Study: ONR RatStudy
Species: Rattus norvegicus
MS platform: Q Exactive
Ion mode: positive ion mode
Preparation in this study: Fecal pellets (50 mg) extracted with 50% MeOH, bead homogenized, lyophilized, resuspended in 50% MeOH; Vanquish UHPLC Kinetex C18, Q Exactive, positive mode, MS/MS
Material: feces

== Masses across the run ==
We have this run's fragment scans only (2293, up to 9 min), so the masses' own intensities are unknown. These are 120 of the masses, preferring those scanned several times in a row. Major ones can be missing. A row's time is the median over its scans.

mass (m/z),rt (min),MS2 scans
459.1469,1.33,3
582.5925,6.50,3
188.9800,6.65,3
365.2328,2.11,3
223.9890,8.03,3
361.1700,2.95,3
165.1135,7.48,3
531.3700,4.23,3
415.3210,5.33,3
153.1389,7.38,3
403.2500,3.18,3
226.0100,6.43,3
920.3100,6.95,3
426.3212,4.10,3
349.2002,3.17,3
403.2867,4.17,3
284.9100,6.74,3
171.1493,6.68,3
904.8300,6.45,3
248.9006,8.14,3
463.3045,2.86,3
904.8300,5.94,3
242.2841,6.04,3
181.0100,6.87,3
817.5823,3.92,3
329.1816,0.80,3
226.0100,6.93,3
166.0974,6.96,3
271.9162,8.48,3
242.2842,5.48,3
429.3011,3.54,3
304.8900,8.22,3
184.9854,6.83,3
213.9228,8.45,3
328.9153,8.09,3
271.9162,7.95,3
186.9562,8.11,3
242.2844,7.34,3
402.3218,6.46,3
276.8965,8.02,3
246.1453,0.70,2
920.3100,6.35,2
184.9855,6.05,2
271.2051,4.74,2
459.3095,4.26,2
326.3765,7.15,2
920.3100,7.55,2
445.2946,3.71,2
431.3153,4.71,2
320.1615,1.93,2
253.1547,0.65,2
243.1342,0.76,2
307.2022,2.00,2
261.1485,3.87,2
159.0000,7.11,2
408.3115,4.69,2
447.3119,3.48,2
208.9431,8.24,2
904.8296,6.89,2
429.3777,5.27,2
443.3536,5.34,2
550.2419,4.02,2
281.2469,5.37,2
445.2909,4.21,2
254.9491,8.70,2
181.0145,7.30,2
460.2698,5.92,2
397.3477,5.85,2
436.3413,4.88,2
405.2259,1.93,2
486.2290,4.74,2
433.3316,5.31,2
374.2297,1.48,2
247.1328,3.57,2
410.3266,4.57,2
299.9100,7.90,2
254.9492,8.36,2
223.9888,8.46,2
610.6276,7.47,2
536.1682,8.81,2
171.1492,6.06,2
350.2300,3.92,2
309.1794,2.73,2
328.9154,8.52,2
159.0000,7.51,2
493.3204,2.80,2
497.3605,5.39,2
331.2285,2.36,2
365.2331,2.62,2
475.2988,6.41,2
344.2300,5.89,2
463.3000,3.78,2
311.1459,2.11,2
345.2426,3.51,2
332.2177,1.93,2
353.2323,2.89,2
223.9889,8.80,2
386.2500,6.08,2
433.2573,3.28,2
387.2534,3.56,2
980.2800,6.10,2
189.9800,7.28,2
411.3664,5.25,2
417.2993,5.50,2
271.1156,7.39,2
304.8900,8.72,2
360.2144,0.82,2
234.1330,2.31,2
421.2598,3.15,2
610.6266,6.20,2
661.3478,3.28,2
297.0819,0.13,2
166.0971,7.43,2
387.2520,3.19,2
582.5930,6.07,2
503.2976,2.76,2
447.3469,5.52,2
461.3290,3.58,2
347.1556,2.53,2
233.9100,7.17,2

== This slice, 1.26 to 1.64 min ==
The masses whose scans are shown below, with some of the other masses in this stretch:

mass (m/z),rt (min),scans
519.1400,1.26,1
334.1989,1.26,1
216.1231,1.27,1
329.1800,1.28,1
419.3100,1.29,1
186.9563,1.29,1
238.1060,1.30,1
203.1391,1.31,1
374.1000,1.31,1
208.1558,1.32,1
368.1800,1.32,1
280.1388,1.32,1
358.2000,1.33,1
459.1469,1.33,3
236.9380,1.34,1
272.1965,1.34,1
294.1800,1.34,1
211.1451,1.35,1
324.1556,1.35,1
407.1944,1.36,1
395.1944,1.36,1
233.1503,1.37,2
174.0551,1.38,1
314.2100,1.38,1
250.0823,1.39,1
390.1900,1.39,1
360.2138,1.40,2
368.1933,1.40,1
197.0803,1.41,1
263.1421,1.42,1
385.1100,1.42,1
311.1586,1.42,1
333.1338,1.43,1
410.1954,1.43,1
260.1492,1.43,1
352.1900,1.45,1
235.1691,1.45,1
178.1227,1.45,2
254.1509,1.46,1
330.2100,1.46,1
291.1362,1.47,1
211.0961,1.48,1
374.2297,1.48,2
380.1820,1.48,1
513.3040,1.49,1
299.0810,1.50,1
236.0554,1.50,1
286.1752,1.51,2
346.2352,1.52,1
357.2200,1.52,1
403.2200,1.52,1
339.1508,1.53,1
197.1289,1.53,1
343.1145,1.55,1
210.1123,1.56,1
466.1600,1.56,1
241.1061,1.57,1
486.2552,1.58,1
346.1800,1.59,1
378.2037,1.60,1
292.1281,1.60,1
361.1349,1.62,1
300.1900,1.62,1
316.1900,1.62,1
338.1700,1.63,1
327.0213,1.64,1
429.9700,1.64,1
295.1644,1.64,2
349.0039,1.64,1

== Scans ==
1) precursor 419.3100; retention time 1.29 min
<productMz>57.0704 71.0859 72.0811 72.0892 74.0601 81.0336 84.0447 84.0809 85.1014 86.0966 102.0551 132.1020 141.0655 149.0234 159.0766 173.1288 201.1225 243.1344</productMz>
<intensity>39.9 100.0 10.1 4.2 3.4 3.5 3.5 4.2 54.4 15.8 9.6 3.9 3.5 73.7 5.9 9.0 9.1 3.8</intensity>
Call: Small ions: 102.0551 C4H8NO2+, 86.0966 C5H12N+, 85.1014 C6H13+, 72.0811 C4H10N+, 71.0859 C5H11+, 57.0704 C4H9+. Often a marker: 86.0966 (leucine or isoleucine immonium); isomers are possible.

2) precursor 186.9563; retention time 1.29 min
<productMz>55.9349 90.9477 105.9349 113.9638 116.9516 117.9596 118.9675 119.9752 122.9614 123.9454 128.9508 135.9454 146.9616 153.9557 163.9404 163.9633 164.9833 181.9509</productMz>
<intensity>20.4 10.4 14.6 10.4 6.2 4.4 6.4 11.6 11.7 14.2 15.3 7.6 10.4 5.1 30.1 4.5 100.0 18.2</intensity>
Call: Likely inorganic or metal-containing ion. (p = 0.80)

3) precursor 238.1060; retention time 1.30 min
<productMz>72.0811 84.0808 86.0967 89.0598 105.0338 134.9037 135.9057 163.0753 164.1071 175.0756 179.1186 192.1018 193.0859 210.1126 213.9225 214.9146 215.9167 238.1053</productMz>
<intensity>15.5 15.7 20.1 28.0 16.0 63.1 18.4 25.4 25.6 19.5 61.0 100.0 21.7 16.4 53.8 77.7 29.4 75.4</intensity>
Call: Tentative composition C10H17NNaO4+. This ion alone may not settle the call.

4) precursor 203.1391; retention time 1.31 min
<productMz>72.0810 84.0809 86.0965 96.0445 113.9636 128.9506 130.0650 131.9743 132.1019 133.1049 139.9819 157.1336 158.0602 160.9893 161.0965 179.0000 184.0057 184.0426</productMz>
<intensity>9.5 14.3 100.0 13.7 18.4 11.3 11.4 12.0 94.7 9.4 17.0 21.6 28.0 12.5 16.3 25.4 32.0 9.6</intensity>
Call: Ion C9H19N2O3+, likely [M+H]+ of C9H18N2O3; structure open. (p = 0.86).
Fragment ions:
  72.0810 C4H10N+
  84.0809 C5H10N+
  86.0965 C5H12N+
  96.0445 C5H6NO+
  132.1019 C6H14NO2+
  157.1336 C8H17N2O+
Chance of each structure for C9H18N2O3 [M+H]+:
  Ala-Ile, CCC(C)C(NC(=O)C(C)N)C(=O)O, p=21%
  Ala-Leu, CC(C)CC(NC(=O)C(C)N)C(=O)O, p=14%
  none of these, p=65%

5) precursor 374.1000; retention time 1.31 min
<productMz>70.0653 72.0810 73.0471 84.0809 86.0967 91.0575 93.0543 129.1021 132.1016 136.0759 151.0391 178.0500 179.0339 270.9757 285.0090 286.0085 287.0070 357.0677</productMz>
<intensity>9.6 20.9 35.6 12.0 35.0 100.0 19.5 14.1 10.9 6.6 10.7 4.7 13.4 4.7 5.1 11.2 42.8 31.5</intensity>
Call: Small ions: 93.0543 C3H9O3+, 86.0967 C5H12N+, 84.0809 C5H10N+, 72.0810 C4H10N+, 70.0653 C4H8N+. Often a marker: 86.0967 (leucine or isoleucine immonium); isomers are possible.

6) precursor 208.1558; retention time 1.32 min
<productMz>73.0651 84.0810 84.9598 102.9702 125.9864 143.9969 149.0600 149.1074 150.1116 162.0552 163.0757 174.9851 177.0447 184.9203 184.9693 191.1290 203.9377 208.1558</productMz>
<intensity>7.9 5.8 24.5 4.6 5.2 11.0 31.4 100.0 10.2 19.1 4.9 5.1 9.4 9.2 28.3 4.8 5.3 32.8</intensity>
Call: Tentative composition C10H18N5+. This spectrum alone may not be enough to confirm it.

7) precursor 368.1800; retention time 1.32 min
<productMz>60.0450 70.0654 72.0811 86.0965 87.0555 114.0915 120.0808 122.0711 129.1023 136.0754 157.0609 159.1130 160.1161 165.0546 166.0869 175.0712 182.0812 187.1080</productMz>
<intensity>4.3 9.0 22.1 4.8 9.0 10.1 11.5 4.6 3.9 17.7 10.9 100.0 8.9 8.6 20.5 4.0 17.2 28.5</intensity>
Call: Tentatively Ser-Val-Tyr, CC(C)C(NC(=O)C(N)CO)C(=O)NC(Cc1ccc(O)cc1)C(=O)O or a related isomer (C17H25N3O6, [M+H]+). (p = 0.52).
Fragment ions:
  60.0450 C2H6NO+
  70.0654 C4H8N+
  72.0811 C4H10N+
  86.0965 C5H12N+
  87.0555 C3H7N2O+
  114.0915 C6H12NO+
  120.0808 C8H10N+
  122.0711 C6H8N3+
  136.0754 C8H10NO+
  157.0609 C6H9N2O3+
  159.1130 C7H15N2O2+
  165.0546 C9H9O3+
  166.0869 C9H12NO2+
  182.0812 C9H12NO3+
  187.1080 C8H15N2O3+
Chance of each structure for C17H25N3O6 [M+H]+:
  Ser-Val-Tyr, CC(C)C(NC(=O)C(N)CO)C(=O)NC(Cc1ccc(O)cc1)C(=O)O, p=28%
  Val-Ser-Tyr, CC(C)C(N)C(=O)NC(CO)C(=O)NC(Cc1ccc(O)cc1)C(=O)O, p=5%
  none of these, p=67%

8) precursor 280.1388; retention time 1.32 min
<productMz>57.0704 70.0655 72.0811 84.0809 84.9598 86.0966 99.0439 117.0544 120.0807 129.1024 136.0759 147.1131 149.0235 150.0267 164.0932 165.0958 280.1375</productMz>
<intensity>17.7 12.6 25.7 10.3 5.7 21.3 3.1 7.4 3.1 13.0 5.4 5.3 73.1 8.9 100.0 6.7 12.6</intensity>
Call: [M+H]+ of C12H17N5O3; best candidate, uncertain: N6-Ethyl-deoxyadenosine, CCNc1ncnc2c1ncn2C1CC(O)C(CO)O1. (p = 0.64).
Fragment ions:
  57.0704 C4H9+
  70.0655 C4H8N+
  72.0811 C4H10N+
  84.0809 C5H10N+
  86.0966 C5H12N+
  117.0544 C5H9O3+
  129.1024 C6H13N2O+
  136.0759 C8H10NO+
  147.1131 C6H15N2O2+
  149.0235 C8H5O3+
  164.0932 C7H10N5+
  280.1375 precursor
Chance of each structure for C12H17N5O3 [M+H]+:
  N6-Ethyl-deoxyadenosine, CCNc1ncnc2c1ncn2C1CC(O)C(CO)O1, p=64%
  CN(C)c1ncnc2c1ncn2C1CC(O)C(CO)O1, p=8%
  none of these, p=28%

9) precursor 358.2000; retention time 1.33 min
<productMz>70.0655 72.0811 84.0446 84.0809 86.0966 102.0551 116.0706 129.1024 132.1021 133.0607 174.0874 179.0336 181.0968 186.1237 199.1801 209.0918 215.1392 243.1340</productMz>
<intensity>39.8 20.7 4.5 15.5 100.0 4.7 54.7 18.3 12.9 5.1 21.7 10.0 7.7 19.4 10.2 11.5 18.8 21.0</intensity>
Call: Tentatively Ile-Glu-Pro, CCC(C)C(N)C(=O)NC(CCC(=O)O)C(=O)N1CCCC1C(=O)O or a related isomer (C16H27N3O6, [M+H]+). (p = 0.52). Class: Carboxylic acids and derivatives.
Fragment ions:
  70.0655 C4H8N+
  72.0811 C4H10N+
  84.0446 C4H6NO+
  84.0809 C5H10N+
  86.0966 C5H12N+
  102.0551 C4H8NO2+
  116.0706 C5H10NO2+
  129.1024 C6H13N2O+
  132.1021 C6H14NO2+
  133.0607 C4H9N2O3+
  174.0874 C6H12N3O3+
  179.0336 C9H7O4+
  181.0968 C9H13N2O2+
  186.1237 C8H16N3O2+
  199.1801 C11H23N2O+
  209.0918 C10H13N2O3+
  215.1392 C10H19N2O3+
  243.1340 C11H19N2O4+
Chance of each structure for C16H27N3O6 [M+H]+:
  Ile-Glu-Pro, CCC(C)C(N)C(=O)NC(CCC(=O)O)C(=O)N1CCCC1C(=O)O, p=26%
  Leu-Glu-Pro, CC(C)CC(N)C(=O)NC(CCC(=O)O)C(=O)N1CCCC1C(=O)O, p=8%
  none of these, p=66%

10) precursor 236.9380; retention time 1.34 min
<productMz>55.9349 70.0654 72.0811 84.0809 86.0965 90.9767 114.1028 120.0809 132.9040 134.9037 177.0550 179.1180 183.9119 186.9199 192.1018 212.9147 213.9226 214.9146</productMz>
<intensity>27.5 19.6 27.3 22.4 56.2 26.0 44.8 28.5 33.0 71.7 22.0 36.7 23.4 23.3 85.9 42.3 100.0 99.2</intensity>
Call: Likely iron adduct ion: FeC4H7NO5S+. (p = 0.80)

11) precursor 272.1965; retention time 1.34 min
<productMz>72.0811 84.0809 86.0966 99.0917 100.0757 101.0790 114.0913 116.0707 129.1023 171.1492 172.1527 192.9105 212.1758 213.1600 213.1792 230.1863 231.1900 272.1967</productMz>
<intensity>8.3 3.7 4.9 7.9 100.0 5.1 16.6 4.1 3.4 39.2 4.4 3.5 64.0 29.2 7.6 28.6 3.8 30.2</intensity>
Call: [M+H]+ of C13H25N3O3; best candidate, uncertain: N-[4-[3-acetamidopropyl(acetyl)amino]butyl]acetamide, CC(=O)NCCCCN(CCCNC(C)=O)C(C)=O. (p = 0.56). Class: Carboxylic acids and derivatives.
Fragment ions:
  72.0811 C4H10N+
  86.0966 C5H12N+
  99.0917 C5H11N2+
  100.0757 C5H10NO+
  114.0913 C6H12NO+
  116.0707 C5H10NO2+
  171.1492 C9H19N2O+
  212.1758 C11H22N3O+
  213.1600 C11H21N2O2+
  230.1863 C11H24N3O2+
  272.1967 precursor
Chance of each structure for C13H25N3O3 [M+H]+:
  N-[4-[3-acetamidopropyl(acetyl)amino]butyl]acetamide, CC(=O)NCCCCN(CCCNC(C)=O)C(C)=O, p=56%
  none of these, p=44%

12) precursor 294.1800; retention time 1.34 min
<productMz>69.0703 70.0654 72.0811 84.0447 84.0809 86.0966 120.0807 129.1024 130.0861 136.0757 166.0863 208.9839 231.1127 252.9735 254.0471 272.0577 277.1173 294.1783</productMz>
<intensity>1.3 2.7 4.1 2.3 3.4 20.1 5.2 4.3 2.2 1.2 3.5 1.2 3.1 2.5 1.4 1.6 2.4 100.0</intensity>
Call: Appears at about the same time as scan 11, and the two masses fit one molecule, C13H25N3O3, as [M+H]+ there and [M+Na]+ here. Without that clue: Small ions: 120.0807 C8H10N+, 86.0966 C5H12N+, 84.0809 C5H10N+, 84.0447 C4H6NO+, 72.0811 C4H10N+, 70.0654 C4H8N+, 69.0703 C5H9+. Often a marker: 120.0807 (phenylalanine immonium), 86.0966 (leucine or isoleucine immonium), 84.0809 (lysine or pipecolate immonium); isomers are possible.

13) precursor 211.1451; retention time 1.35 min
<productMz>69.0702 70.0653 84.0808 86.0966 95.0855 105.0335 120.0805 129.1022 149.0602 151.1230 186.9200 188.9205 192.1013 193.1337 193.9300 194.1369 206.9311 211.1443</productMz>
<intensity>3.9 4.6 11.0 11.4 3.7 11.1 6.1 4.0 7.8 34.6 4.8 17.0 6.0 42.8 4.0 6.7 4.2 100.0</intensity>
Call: Tentative composition C11H19N2O2+. (p = 0.55).
Fragment ions:
  69.0702 C5H9+
  70.0653 C4H8N+
  84.0808 C5H10N+
  86.0966 C5H12N+
  95.0855 C7H11+
  105.0335 C7H5O+
  120.0805 C8H10N+
  129.1022 C6H13N2O+
  151.1230 C9H15N2+
  193.1337 C11H17N2O+
  211.1443 precursor

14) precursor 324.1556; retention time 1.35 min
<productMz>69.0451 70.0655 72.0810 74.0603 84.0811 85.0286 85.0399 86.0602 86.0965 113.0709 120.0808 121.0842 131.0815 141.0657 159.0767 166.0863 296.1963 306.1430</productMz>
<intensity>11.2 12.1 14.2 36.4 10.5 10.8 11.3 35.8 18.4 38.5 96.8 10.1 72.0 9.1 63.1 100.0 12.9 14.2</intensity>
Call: Tentatively Gly-Thr-Phe, CC(O)C(NC(=O)CN)C(=O)NC(Cc1ccccc1)C(=O)O or a related isomer (C15H21N3O5, [M+H]+). (p = 0.62).
Fragment ions:
  69.0451 C3H5N2+
  70.0655 C4H8N+
  72.0810 C4H10N+
  74.0603 C3H8NO+
  84.0811 C5H10N+
  85.0286 C4H5O2+
  85.0399 C3H5N2O+
  86.0602 C4H8NO+
  86.0965 C5H12N+
  113.0709 C5H9N2O+
  120.0808 C8H10N+
  131.0815 C5H11N2O2+
  141.0657 C6H9N2O2+
  159.0767 C6H11N2O3+
  166.0863 C9H12NO2+
  306.1430 C15H20N3O4+

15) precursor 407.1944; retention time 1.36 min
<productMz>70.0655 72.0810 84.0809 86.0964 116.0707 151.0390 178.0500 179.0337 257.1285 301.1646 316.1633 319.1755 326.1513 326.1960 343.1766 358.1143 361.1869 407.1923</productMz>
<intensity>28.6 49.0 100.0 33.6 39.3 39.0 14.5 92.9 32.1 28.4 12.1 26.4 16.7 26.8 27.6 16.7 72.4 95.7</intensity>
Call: Mass differences fit CH2O2 + H2O to 343.1766. Small ions: 116.0707 C5H10NO2+, 86.0964 C5H12N+, 84.0809 C5H10N+, 72.0810 C4H10N+, 70.0655 C4H8N+. Often a marker: 86.0964 (leucine or isoleucine immonium), 84.0809 (lysine or pipecolate immonium), 70.0655 (proline immonium); isomers are possible. Candidate ion formulas, none certain: C19H27N4O6+ 0.09.

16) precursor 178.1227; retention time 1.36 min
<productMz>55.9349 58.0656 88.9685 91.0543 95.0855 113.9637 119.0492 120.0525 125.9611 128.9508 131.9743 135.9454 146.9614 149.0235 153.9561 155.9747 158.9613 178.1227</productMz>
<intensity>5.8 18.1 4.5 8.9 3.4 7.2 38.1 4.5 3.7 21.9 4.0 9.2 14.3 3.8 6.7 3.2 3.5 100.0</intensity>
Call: Tentatively trimethyl(phenacyl)azanium, C[N+](C)(C)CC(=O)c1ccccc1 or a related isomer (C11H16NO, [M]+).

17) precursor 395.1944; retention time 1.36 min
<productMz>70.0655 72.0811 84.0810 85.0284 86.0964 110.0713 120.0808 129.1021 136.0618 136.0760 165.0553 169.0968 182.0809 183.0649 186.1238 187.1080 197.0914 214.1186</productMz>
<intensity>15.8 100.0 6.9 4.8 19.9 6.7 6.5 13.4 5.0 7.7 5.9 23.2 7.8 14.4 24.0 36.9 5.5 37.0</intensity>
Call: Tentatively Asn-Val-Tyr, CC(C)C(NC(=O)C(N)CC(N)=O)C(=O)NC(Cc1ccc(O)cc1)C(=O)O or a related isomer (C18H26N4O6, [M+H]+). (p = 0.50).
Fragment ions:
  70.0655 C4H8N+
  72.0811 C4H10N+
  84.0810 C5H10N+
  85.0284 C4H5O2+
  86.0964 C5H12N+
  110.0713 C5H8N3+
  120.0808 C8H10N+
  129.1021 C6H13N2O+
  136.0760 C8H10NO+
  165.0553 C9H9O3+
  169.0968 C8H13N2O2+
  182.0809 C9H12NO3+
  183.0649 C9H11O4+
  186.1238 C8H16N3O2+
  187.1080 C8H15N2O3+
  197.0914 C9H13N2O3+
  214.1186 C9H16N3O3+

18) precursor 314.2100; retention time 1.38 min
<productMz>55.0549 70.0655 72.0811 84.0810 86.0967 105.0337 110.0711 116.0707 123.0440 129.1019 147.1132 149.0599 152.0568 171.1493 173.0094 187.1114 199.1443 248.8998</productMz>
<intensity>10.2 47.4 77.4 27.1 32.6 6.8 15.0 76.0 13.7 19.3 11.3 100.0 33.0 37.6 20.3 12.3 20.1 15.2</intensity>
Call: Ion C15H28N3O4+, likely [M+H]+ of C15H27N3O4; structure open. (p = 0.72).
Fragment ions:
  55.0549 C4H7+
  70.0655 C4H8N+
  72.0811 C4H10N+
  84.0810 C5H10N+
  86.0967 C5H12N+
  105.0337 C7H5O+
  110.0711 C5H8N3+
  116.0707 C5H10NO2+
  123.0440 C7H7O2+
  129.1019 C6H13N2O+
  147.1132 C6H15N2O2+
  149.0599 C9H9O2+
  171.1493 C9H19N2O+
  187.1114 C13H15O+
  199.1443 C10H19N2O2+

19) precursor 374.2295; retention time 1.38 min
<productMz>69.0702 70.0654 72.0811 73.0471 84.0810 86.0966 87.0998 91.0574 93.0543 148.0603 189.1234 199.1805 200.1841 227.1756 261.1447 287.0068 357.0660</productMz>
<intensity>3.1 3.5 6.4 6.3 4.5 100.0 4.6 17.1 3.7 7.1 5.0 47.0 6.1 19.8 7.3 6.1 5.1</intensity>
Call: Tentatively Ile-Ile-Glu, CCC(C)C(N)C(=O)NC(C(=O)NC(CCC(=O)O)C(=O)O)C(C)CC or a related isomer (C17H31N3O6, [M+H]+). (p = 0.51).
Fragment ions:
  72.0811 C4H10N+
  84.0810 C5H10N+
  86.0966 C5H12N+
  148.0603 C5H10NO4+
  189.1234 C8H17N2O3+
  199.1805 C11H23N2O+
  227.1756 C12H23N2O2+
  261.1447 C11H21N2O5+
Chance of each structure for C17H31N3O6 [M+H]+:
  Ile-Ile-Glu, CCC(C)C(N)C(=O)NC(C(=O)NC(CCC(=O)O)C(=O)O)C(C)CC, p=16%
  Leu-Leu-Glu, CC(C)CC(N)C(=O)NC(CC(C)C)C(=O)NC(CCC(=O)O)C(=O)O, p=10%
  Ile-Leu-Glu, CCC(C)C(N)C(=O)NC(CC(C)C)C(=O)NC(CCC(=O)O)C(=O)O, p=7%
  Leu-Ile-Glu, CCC(C)C(NC(=O)C(N)CC(C)C)C(=O)NC(CCC(=O)O)C(=O)O, p=5%
  none of these, p=62%

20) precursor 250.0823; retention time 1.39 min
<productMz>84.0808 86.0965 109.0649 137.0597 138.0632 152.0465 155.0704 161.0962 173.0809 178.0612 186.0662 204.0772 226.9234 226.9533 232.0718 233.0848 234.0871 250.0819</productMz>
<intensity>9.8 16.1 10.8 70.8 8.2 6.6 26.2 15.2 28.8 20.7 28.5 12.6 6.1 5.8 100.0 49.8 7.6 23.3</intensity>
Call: Ion C11H12N3O4+, likely [M+H]+ of C11H11N3O4; structure open. (p = 0.71).
Fragment ions:
  109.0649 C7H9O+
  137.0597 C8H9O2+
  155.0704 C8H11O3+
  178.0612 C8H8N3O2+
  186.0662 C10H8N3O+
  204.0772 C10H10N3O2+
  232.0718 C11H10N3O3+
  250.0819 precursor

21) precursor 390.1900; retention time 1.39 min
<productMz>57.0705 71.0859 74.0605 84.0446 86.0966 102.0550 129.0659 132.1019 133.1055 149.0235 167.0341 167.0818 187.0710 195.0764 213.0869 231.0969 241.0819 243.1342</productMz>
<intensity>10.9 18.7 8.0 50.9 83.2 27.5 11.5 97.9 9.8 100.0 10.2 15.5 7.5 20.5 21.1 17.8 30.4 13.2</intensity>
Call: Tentatively Glu-Glu-Leu, CC(C)CC(NC(=O)C(CCC(=O)O)NC(=O)C(N)CCC(=O)O)C(=O)O or a related isomer (C16H27N3O8, [M+H]+). (p = 0.52). Class: Polypeptides.
Fragment ions:
  57.0705 C4H9+
  71.0859 C5H11+
  74.0605 C3H8NO+
  84.0446 C4H6NO+
  86.0966 C5H12N+
  102.0550 C4H8NO2+
  129.0659 C5H9N2O2+
  132.1019 C6H14NO2+
  149.0235 C8H5O3+
  167.0341 C8H7O4+
  167.0818 C8H11N2O2+
  187.0710 C7H11N2O4+
  195.0764 C9H11N2O3+
  213.0869 C9H13N2O4+
  231.0969 C9H15N2O5+
  241.0819 C10H13N2O5+
  243.1342 C11H19N2O4+
Chance of each structure for C16H27N3O8 [M+H]+:
  Glu-Glu-Leu, CC(C)CC(NC(=O)C(CCC(=O)O)NC(=O)C(N)CCC(=O)O)C(=O)O, p=34%
  Glu-Glu-Ile, CCC(C)C(NC(=O)C(CCC(=O)O)NC(=O)C(N)CCC(=O)O)C(=O)O, p=10%
  none of these, p=56%

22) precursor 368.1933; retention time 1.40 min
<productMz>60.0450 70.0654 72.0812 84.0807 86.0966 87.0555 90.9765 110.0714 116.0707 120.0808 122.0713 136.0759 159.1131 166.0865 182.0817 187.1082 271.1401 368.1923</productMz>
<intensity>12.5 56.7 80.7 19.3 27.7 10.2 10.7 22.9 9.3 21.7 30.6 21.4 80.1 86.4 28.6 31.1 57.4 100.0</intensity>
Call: Tentative composition C16H26N5O5+. This ion alone may not settle the call. (p = 0.65).
Fragment ions:
  60.0450 C2H6NO+
  70.0654 C4H8N+
  72.0812 C4H10N+
  84.0807 C5H10N+
  86.0966 C5H12N+
  87.0555 C3H7N2O+
  110.0714 C5H8N3+
  116.0707 C5H10NO2+
  120.0808 C8H10N+
  122.0713 C6H8N3+
  136.0759 C8H10NO+
  159.1131 C7H15N2O2+
  166.0865 C9H12NO2+
  182.0817 C9H12NO3+
  187.1082 C8H15N2O3+
  271.1401 C11H19N4O4+
  368.1923 precursor

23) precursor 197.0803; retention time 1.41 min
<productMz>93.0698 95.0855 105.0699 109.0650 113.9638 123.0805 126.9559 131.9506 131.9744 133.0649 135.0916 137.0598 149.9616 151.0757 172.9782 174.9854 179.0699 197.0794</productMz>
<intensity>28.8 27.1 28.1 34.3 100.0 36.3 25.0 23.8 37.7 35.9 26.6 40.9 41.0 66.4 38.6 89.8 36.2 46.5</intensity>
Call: Mass differences fit H2O to 179.0699, CH2O2 to 151.0757, C2H4O2 to 137.0598, C2H2O3 to 123.0805. Small ions: 105.0699 C8H9+, 95.0855 C7H11+, 93.0698 C7H9+.

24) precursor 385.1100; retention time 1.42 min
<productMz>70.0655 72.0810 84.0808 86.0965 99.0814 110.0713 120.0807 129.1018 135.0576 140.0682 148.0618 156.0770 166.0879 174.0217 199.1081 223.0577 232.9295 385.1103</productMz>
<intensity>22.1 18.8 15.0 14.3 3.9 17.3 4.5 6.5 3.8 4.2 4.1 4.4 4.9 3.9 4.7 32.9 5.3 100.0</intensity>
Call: Mass differences fit C6H10O5 to 223.0577. Small ions: 120.0807 C8H10N+, 99.0814 C6H11O+, 86.0965 C5H12N+, 84.0808 C5H10N+, 72.0810 C4H10N+, 70.0655 C4H8N+. Often a marker: 86.0965 (leucine or isoleucine immonium), 84.0808 (lysine or pipecolate immonium), 70.0655 (proline immonium); isomers are possible.

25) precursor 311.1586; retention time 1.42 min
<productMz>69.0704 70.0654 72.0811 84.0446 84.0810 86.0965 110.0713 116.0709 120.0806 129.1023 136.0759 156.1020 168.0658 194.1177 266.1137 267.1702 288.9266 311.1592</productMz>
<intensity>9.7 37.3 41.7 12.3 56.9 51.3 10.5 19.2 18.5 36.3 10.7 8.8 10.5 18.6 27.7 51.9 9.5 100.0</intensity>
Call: Tentative composition C15H23N2O5+. This spectrum alone may not be enough to confirm it. (p = 0.60).
Fragment ions:
  69.0704 C5H9+
  70.0654 C4H8N+
  72.0811 C4H10N+
  84.0446 C4H6NO+
  84.0810 C5H10N+
  86.0965 C5H12N+
  116.0709 C5H10NO2+
  120.0806 C8H10N+
  129.1023 C6H13N2O+
  136.0759 C8H10NO+
  156.1020 C8H14NO2+
  168.0658 C8H10NO3+
  194.1177 C11H16NO2+
  266.1137 C14H18O5+•
  267.1702 C14H23N2O3+
  311.1592 precursor

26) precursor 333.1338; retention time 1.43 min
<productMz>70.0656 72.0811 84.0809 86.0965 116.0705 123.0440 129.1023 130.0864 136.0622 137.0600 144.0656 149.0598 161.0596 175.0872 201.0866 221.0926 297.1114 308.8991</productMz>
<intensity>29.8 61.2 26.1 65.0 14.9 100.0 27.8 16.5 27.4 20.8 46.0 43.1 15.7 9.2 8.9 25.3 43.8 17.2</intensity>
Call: Mass differences fit 2 H2O to 297.1114. Small ions: 144.0656 C6H10NO3+, 116.0705 C5H10NO2+, 86.0965 C5H12N+, 84.0809 C5H10N+, 72.0811 C4H10N+, 70.0656 C4H8N+. Often a marker: 86.0965 (leucine or isoleucine immonium), 84.0809 (lysine or pipecolate immonium), 70.0656 (proline immonium); isomers are possible. Candidate ion formulas, none certain: C10H27N2O6P2+ 0.09.

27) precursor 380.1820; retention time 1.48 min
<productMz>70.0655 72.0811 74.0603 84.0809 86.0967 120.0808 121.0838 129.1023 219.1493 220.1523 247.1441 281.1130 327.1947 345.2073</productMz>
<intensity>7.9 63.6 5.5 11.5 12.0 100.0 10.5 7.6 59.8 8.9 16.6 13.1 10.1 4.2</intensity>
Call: Tentatively Val-Phe-Asp, CC(C)C(N)C(=O)NC(Cc1ccccc1)C(=O)NC(CC(=O)O)C(=O)O or a related isomer (C18H25N3O6, [M+H]+). (p = 0.62). Class: Polypeptides.
Fragment ions:
  70.0655 C4H8N+
  72.0811 C4H10N+
  74.0603 C3H8NO+
  84.0809 C5H10N+
  86.0967 C5H12N+
  120.0808 C8H10N+
  129.1023 C6H13N2O+
  219.1493 C13H19N2O+
  247.1441 C14H19N2O2+
  281.1130 C13H17N2O5+

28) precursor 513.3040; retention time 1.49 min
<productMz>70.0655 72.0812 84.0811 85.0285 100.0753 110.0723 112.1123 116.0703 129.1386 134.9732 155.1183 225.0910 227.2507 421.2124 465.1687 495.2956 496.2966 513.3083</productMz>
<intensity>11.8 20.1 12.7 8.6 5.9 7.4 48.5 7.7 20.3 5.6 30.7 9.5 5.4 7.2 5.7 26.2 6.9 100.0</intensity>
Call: Mass differences fit H2O to 495.2956. Small ions: 129.1386 C7H17N2+, 116.0703 C5H10NO2+, 112.1123 C7H14N+, 85.0285 C4H5O2+, 84.0811 C5H10N+, 72.0812 C4H10N+, 70.0655 C4H8N+. Often a marker: 84.0811 (lysine or pipecolate immonium), 70.0655 (proline immonium); isomers are possible. Candidate ion formulas, none certain: C23H41N6O7+ 0.13; C26H42N4NaO5+ 0.11.

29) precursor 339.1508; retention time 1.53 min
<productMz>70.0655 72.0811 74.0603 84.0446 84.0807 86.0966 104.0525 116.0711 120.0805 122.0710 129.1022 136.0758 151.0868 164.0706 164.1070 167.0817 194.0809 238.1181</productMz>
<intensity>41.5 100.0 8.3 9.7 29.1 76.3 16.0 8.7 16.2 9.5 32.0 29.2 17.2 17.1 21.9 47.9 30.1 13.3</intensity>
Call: Small ions: 120.0805 C8H10N+, 116.0711 C5H10NO2+, 86.0966 C5H12N+, 84.0807 C5H10N+, 84.0446 C4H6NO+, 74.0603 C3H8NO+, 72.0811 C4H10N+, 70.0655 C4H8N+. Often a marker: 120.0805 (phenylalanine immonium), 86.0966 (leucine or isoleucine immonium), 84.0807 (lysine or pipecolate immonium); isomers are possible. Candidate ion formulas, none certain: C11H23N4O8+ 0.08.

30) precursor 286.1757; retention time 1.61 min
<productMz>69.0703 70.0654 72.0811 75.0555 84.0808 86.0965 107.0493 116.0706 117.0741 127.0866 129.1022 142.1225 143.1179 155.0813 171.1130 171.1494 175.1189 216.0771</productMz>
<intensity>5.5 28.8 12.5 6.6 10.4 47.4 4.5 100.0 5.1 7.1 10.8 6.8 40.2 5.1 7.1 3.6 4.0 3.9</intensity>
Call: Ion C13H24N3O4+, likely [M+H]+ of C13H23N3O4; structure open. (p = 0.96). Class: Carboxylic acids and derivatives.
Fragment ions:
  69.0703 C5H9+
  70.0654 C4H8N+
  72.0811 C4H10N+
  75.0555 C2H7N2O+
  84.0808 C5H10N+
  86.0965 C5H12N+
  107.0493 C7H7O+
  116.0706 C5H10NO2+
  127.0866 C6H11N2O+
  129.1022 C6H13N2O+
  142.1225 C8H16NO+
  143.1179 C7H15N2O+
  155.0813 C7H11N2O2+
  171.1130 C8H15N2O2+
Chance of each structure for C13H23N3O4 [M+H]+:
  Gly-Ile-Pro, CCC(C)C(NC(=O)CN)C(=O)N1CCCC1C(=O)O, p=50%
  Gly-Leu-Pro, CC(C)CC(NC(=O)CN)C(=O)N1CCCC1C(=O)O, p=7%
  none of these, p=43%

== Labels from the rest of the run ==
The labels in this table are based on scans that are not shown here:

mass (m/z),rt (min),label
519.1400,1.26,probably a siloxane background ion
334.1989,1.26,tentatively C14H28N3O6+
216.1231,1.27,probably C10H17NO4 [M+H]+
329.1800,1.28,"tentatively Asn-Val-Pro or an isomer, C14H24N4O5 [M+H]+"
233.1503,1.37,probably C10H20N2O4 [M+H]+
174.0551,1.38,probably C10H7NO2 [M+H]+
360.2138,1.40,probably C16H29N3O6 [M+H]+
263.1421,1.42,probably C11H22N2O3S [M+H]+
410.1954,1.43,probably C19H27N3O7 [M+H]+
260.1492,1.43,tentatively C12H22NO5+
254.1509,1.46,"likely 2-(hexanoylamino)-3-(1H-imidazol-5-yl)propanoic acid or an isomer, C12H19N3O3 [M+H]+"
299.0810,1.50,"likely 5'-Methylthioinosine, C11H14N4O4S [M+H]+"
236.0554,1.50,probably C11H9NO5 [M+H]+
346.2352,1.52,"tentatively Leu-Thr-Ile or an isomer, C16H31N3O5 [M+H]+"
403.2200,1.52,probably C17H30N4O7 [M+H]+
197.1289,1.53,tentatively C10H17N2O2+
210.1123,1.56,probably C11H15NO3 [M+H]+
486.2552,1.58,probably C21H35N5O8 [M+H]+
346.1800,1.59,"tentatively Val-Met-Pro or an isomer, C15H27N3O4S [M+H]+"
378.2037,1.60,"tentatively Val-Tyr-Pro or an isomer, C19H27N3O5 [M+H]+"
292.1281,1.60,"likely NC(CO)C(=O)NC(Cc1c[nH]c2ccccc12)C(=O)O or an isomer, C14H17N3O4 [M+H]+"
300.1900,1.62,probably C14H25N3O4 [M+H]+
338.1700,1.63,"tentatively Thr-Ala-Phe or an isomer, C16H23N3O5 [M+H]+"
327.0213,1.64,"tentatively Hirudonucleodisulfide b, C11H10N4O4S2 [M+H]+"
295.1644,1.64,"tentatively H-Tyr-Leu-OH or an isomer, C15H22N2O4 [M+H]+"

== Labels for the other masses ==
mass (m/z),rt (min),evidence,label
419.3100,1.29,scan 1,unlabelled
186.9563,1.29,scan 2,probably an inorganic or metal-containing ion
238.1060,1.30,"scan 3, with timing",probably [M+Na]+ of the molecule that gives 216.1231 (C10H17NO4)
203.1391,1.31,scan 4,probably C9H18N2O3 [M+H]+
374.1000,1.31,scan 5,unlabelled
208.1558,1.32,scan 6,tentatively C10H18N5+
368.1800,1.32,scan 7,"tentatively Ser-Val-Tyr or an isomer, C17H25N3O6 [M+H]+"
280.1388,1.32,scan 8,"tentatively N6-Ethyl-deoxyadenosine, C12H17N5O3 [M+H]+"
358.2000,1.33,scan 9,"tentatively Ile-Glu-Pro or an isomer, C16H27N3O6 [M+H]+"
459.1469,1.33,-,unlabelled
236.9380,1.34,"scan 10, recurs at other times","probably an iron adduct ion (perhaps background, or a peak's tail)"
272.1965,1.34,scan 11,"tentatively N-[4-[3-acetamidopropyl(acetyl)amino]butyl]acetamide, C13H25N3O3 [M+H]+"
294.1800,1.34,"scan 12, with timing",probably [M+Na]+ of the molecule that gives 272.1965 (C13H25N3O3)
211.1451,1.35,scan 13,tentatively C11H19N2O2+
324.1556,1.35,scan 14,"tentatively Gly-Thr-Phe or an isomer, C15H21N3O5 [M+H]+"
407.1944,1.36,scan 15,unlabelled
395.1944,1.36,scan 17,"tentatively Asn-Val-Tyr or an isomer, C18H26N4O6 [M+H]+"
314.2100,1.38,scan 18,probably C15H27N3O4 [M+H]+
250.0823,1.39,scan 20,probably C11H11N3O4 [M+H]+
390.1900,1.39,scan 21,"tentatively Glu-Glu-Leu or an isomer, C16H27N3O8 [M+H]+"
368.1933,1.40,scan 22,tentatively C16H26N5O5+
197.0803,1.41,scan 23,unlabelled
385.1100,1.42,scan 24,unlabelled
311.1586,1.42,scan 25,tentatively C15H23N2O5+
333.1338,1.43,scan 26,unlabelled
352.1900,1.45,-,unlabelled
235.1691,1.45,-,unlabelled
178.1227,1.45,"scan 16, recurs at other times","tentatively trimethyl(phenacyl)azanium or an isomer, C11H16NO [M]+ (perhaps background, or a peak's tail)"
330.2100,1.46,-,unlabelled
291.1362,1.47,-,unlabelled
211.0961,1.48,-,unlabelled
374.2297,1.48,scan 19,"tentatively Ile-Ile-Glu or an isomer, C17H31N3O6 [M+H]+"
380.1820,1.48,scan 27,"tentatively Val-Phe-Asp or an isomer, C18H25N3O6 [M+H]+"
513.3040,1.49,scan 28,unlabelled
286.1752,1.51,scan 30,probably C13H23N3O4 [M+H]+
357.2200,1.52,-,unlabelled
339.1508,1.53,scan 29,unlabelled
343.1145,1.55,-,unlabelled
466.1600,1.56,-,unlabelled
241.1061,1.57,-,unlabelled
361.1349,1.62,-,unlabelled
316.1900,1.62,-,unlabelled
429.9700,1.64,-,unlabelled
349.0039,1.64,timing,probably [M+Na]+ of the molecule that gives 327.0213 (tentatively Hirudonucleodisulfide b)

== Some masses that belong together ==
- At 1.27 min, 2 masses probably come from one molecule, C10H17NO4: 216.1231 [M+H]+ and 238.1060 [M+Na]+.
- At 1.34 min, 2 masses probably come from one molecule, tentatively N-[4-[3-acetamidopropyl(acetyl)amino]butyl]acetamide (C13H25N3O3): 272.1965 [M+H]+ and 294.1800 [M+Na]+.
- At 1.64 min, 2 masses probably come from one molecule, tentatively Hirudonucleodisulfide b (C11H10N4O4S2): 327.0213 [M+H]+ and 349.0039 [M+Na]+.